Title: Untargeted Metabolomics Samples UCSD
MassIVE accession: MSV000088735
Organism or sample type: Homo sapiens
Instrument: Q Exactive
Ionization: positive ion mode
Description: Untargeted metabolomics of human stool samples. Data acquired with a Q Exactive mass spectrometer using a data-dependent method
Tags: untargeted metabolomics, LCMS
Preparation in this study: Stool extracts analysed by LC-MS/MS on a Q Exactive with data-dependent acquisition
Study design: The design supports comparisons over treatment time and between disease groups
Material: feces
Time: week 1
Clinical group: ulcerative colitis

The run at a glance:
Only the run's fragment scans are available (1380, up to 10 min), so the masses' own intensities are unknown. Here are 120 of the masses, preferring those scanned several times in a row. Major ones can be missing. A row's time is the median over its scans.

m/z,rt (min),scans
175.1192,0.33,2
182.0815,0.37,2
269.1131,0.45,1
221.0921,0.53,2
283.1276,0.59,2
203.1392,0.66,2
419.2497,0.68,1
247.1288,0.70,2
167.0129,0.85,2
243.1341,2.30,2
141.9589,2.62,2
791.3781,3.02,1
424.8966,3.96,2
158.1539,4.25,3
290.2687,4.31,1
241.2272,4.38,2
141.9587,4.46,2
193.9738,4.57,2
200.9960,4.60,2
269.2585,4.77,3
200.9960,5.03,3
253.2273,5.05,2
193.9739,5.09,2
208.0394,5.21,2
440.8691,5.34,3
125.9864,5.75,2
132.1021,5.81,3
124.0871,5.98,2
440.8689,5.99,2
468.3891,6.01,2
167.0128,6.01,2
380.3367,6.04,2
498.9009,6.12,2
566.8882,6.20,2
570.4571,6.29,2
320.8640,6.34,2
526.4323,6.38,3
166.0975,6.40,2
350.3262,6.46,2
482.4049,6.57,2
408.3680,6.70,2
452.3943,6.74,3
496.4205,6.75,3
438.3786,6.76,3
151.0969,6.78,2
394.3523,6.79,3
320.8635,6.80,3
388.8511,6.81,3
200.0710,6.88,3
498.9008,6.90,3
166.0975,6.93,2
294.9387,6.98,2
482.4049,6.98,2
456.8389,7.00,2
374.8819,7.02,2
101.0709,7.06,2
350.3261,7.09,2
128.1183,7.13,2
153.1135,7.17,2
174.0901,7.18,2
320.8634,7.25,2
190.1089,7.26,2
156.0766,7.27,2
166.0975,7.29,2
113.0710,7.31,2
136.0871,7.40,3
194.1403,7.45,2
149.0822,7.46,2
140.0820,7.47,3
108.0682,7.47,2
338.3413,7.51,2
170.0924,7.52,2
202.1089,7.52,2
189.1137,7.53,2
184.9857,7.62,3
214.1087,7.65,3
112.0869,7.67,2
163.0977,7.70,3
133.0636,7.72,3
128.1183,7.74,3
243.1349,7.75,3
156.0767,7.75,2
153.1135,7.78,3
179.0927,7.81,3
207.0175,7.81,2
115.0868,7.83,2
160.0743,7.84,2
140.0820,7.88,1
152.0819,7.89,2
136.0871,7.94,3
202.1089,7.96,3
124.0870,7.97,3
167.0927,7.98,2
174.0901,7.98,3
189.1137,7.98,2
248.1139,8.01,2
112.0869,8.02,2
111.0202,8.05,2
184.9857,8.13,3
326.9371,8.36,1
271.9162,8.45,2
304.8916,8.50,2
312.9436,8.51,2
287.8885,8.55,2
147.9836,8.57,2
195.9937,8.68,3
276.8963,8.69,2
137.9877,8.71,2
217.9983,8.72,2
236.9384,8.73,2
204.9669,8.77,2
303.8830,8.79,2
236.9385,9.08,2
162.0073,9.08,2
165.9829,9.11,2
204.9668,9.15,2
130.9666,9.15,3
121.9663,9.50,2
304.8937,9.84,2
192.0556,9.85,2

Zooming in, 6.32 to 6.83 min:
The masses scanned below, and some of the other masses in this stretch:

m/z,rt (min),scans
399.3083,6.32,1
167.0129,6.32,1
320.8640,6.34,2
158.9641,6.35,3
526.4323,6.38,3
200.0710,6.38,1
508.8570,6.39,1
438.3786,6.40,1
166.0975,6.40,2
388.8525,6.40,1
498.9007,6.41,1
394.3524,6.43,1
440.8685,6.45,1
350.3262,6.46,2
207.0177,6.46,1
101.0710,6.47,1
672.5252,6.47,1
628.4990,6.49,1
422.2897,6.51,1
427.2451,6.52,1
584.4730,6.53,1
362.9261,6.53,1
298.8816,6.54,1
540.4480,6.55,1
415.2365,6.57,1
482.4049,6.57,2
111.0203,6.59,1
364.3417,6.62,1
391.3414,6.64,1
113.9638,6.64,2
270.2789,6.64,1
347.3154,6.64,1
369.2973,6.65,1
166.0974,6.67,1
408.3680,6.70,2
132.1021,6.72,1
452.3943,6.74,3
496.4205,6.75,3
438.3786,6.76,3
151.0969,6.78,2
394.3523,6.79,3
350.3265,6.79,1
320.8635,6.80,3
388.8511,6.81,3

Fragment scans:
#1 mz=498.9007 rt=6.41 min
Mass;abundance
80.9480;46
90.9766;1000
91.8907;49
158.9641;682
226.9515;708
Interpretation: Likely salt cluster ion. (p = 0.96)

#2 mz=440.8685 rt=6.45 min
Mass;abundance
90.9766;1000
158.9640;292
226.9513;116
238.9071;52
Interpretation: Likely inorganic or metal-containing ion. (p = 0.80)

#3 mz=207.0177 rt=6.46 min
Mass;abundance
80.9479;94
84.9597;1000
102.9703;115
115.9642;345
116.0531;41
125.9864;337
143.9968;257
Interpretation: Likely inorganic or metal-containing ion. (p = 0.80)

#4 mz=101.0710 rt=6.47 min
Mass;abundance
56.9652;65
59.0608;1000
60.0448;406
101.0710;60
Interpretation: Best ion formula, uncertain: C4H9N2O+. (p = 0.88).
Peak assignments:
  59.0608 C2H7N2+ (loss of C2H2O)
  60.0448 C2H6NO+ (loss of C2H3N)
  101.0710 C4H9N2O+ precursor

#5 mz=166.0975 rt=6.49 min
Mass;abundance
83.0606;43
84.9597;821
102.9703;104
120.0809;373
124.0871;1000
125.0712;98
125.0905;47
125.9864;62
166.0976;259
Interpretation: Ion C8H12N3O+, likely [M+H]+ of C8H11N3O; structure open.

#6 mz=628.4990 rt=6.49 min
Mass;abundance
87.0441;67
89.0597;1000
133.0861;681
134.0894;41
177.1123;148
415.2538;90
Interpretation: Tentatively CCCCCCCCCCCCCCOCCOCCOCCOCCOCCOCCOCCOCCOCCO or a related isomer (C32H66O10, [M+NH4]+). (p = 0.65).
Peak assignments:
  87.0441 C4H7O2+
  89.0597 C4H9O2+
  133.0861 C6H13O3+
  177.1123 C8H17O4+
  415.2538 C18H39O10+

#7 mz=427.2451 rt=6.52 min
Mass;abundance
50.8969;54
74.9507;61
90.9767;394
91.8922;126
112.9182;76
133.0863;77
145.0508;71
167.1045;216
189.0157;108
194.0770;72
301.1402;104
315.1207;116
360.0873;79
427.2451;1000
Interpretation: Best ion formula, uncertain: C24H36NaO5+. A better scan would help confirm this.

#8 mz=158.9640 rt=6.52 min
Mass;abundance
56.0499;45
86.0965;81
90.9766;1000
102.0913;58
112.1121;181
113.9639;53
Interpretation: Likely salt cluster ion. A better scan would help confirm this. (p = 0.78)

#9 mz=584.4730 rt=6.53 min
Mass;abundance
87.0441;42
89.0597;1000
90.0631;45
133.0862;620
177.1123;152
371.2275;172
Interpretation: Tentatively CCCCCCCCCCCCCCOCCOCCOCCOCCOCCOCCOCCOCCO or a related isomer (C30H62O9, [M+NH4]+). (p = 0.60).
Peak assignments:
  87.0441 C4H7O2+
  89.0597 C4H9O2+
  133.0862 C6H13O3+
  177.1123 C8H17O4+
  371.2275 C16H35O9+

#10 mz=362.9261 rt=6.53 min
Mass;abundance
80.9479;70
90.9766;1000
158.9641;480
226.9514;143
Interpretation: Likely salt cluster ion. (p = 0.94)

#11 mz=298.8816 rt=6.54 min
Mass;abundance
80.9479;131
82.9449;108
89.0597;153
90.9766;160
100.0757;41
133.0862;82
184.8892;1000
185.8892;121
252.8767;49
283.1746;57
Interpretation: Likely inorganic or metal-containing ion. (p = 0.80)

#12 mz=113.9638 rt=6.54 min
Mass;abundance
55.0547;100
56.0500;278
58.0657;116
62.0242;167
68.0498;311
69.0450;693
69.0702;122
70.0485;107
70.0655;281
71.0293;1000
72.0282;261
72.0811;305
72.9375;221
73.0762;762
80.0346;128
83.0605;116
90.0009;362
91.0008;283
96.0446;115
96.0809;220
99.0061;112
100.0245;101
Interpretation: Not annotated.

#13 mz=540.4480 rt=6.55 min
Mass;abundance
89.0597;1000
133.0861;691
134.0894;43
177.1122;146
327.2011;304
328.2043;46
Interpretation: Tentatively CCCCCCCCCCCCCCOCCOCCOCCOCCOCCOCCOCCO or a related isomer (C28H58O8, [M+NH4]+). (p = 0.60).
Peak assignments:
  327.2011 C14H31O8+

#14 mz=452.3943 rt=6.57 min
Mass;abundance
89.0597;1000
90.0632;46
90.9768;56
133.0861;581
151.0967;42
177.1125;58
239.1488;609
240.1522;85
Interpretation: Likely CCCCCCCCCCCCCCOCCOCCOCCOCCOCCO or a close isomer (C24H50O6, [M+NH4]+). (p = 0.73).
Peak assignments:
  151.0967 C6H15O4+
  239.1488 C10H23O6+

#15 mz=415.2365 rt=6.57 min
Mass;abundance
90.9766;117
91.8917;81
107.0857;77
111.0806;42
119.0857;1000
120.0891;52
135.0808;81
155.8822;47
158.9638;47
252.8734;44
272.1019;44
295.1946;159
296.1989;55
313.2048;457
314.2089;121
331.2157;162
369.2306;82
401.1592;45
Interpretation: By mass alone: 135.0808 C9H11O+, 119.0857 C9H11+, 107.0857 C8H11+.

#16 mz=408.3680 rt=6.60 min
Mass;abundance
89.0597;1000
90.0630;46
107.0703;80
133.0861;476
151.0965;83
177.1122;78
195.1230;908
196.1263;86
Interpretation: Tentatively 2-[2-[2-(2-tetradecoxyethoxy)ethoxy]ethoxy]ethanol, CCCCCCCCCCCCCCOCCOCCOCCOCCO or a related isomer (C22H46O5, [M+NH4]+). (p = 0.64).
Peak assignments:
  107.0703 C4H11O3+
  151.0965 C6H15O4+
  195.1230 C8H19O5+

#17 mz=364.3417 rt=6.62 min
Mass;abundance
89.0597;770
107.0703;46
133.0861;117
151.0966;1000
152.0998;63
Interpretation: Tentatively 2-[2-(2-tetradecoxyethoxy)ethoxy]ethanol, CCCCCCCCCCCCCCOCCOCCOCCO or a related isomer (C20H42O4, [M+NH4]+). (p = 0.59).
Peak assignments:
  107.0703 C4H11O3+
  151.0966 C6H15O4+

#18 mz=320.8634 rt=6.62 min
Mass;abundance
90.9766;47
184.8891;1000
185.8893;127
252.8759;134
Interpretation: Likely inorganic or metal-containing ion. (p = 0.80)

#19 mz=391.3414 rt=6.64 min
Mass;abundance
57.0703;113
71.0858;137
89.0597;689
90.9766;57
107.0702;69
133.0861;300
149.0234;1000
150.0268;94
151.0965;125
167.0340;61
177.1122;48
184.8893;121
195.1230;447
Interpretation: Appears at about the same time as scan 16, and together they fit one molecule, C22H46O5, as [M+NH4]+ there and [M+H]+ here. The ion is then C22H47O5+.
Peak assignments:
  57.0703 C4H9+
  71.0858 C5H11+
  107.0702 C4H11O3+
  151.0965 C6H15O4+
  195.1230 C8H19O5+

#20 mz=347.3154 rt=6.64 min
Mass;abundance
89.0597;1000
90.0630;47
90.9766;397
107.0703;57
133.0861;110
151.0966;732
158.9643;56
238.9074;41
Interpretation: Elutes with scan 17, and together they fit one molecule, C20H42O4, as [M+NH4]+ there and [M+H]+ here. Likely 2-[2-(2-tetradecoxyethoxy)ethoxy]ethanol, CCCCCCCCCCCCCCOCCOCCOCCO or a close isomer (C20H42O4, [M+H]+). (p = 0.73). Class: Organooxygen compounds.
Peak assignments:
  107.0703 C4H11O3+
  151.0966 C6H15O4+

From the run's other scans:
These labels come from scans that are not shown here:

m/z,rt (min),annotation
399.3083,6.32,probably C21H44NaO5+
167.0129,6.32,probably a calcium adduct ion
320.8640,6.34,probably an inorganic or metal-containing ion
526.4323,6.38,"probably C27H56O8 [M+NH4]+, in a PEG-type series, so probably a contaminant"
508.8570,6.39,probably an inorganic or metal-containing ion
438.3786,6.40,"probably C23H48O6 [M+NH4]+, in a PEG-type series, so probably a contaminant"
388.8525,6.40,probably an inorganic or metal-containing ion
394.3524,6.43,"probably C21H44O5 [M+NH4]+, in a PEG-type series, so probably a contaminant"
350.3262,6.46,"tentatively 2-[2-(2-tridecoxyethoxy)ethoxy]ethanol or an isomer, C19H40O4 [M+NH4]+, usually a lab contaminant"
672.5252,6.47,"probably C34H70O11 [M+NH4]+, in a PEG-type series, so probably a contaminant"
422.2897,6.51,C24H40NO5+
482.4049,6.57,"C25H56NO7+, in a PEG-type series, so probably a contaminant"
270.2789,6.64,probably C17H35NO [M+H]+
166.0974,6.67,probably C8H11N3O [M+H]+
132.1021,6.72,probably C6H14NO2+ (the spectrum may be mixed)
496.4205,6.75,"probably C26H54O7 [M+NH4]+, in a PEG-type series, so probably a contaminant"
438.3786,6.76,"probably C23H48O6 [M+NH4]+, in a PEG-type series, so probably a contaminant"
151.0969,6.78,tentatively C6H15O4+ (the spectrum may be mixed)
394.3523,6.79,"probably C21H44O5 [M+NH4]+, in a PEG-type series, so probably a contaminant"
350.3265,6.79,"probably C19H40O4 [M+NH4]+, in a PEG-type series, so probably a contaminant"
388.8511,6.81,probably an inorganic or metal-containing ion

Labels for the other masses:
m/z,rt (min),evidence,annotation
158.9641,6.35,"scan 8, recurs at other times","probably a salt cluster ion (perhaps background, or a peak's tail)"
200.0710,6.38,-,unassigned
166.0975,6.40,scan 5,probably C8H11N3O [M+H]+
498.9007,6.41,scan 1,probably a salt cluster ion
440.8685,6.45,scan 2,probably an inorganic or metal-containing ion
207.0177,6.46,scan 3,probably an inorganic or metal-containing ion
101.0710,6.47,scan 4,tentatively C4H9N2O+
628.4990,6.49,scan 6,"tentatively CCCCCCCCCCCCCCOCCOCCOCCOCCOCCOCCOCCOCCOCCO or an isomer, C32H66O10 [M+NH4]+, usually a lab contaminant"
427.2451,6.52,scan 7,tentatively C24H36NaO5+
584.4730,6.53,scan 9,"tentatively CCCCCCCCCCCCCCOCCOCCOCCOCCOCCOCCOCCOCCO or an isomer, C30H62O9 [M+NH4]+, usually a lab contaminant"
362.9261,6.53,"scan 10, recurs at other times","probably a salt cluster ion (perhaps background, or a peak's tail)"
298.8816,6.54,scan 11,probably an inorganic or metal-containing ion
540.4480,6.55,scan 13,"tentatively CCCCCCCCCCCCCCOCCOCCOCCOCCOCCOCCOCCO or an isomer, C28H58O8 [M+NH4]+, usually a lab contaminant"
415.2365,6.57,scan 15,unassigned
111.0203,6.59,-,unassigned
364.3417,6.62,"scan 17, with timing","probably [M+NH4]+ of the molecule that gives 347.3154 (likely 2-[2-(2-tetradecoxyethoxy)ethoxy]ethanol or an isomer), usually a lab contaminant"
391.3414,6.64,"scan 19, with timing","probably [M+H]+ of the molecule that gives 408.3680 (C22H46O5), usually a lab contaminant"
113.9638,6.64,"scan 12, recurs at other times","unassigned (perhaps background, or a peak's tail)"
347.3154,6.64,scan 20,"likely 2-[2-(2-tetradecoxyethoxy)ethoxy]ethanol or an isomer, C20H42O4 [M+H]+, usually a lab contaminant"
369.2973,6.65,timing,"probably [M+Na]+ of the molecule that gives 347.3154 (likely 2-[2-(2-tetradecoxyethoxy)ethoxy]ethanol or an isomer), usually a lab contaminant"
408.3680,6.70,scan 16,"tentatively 2-[2-[2-(2-tetradecoxyethoxy)ethoxy]ethoxy]ethanol or an isomer, C22H46O5 [M+NH4]+, usually a lab contaminant"
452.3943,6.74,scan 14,"likely CCCCCCCCCCCCCCOCCOCCOCCOCCOCCO or an isomer, C24H50O6 [M+NH4]+, usually a lab contaminant"
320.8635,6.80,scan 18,probably an inorganic or metal-containing ion

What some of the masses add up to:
- At 6.64 min, 3 masses probably come from one molecule, likely 2-[2-(2-tetradecoxyethoxy)ethoxy]ethanol or an isomer (C20H42O4), usually a lab contaminant: 347.3154 [M+H]+, 369.2973 [M+Na]+ and 364.3417 [M+NH4]+.
- At 6.70 min, 2 masses probably come from one molecule, tentatively 2-[2-[2-(2-tetradecoxyethoxy)ethoxy]ethoxy]ethanol or an isomer (C22H46O5), usually a lab contaminant: 408.3680 [M+NH4]+ and 391.3414 [M+H]+.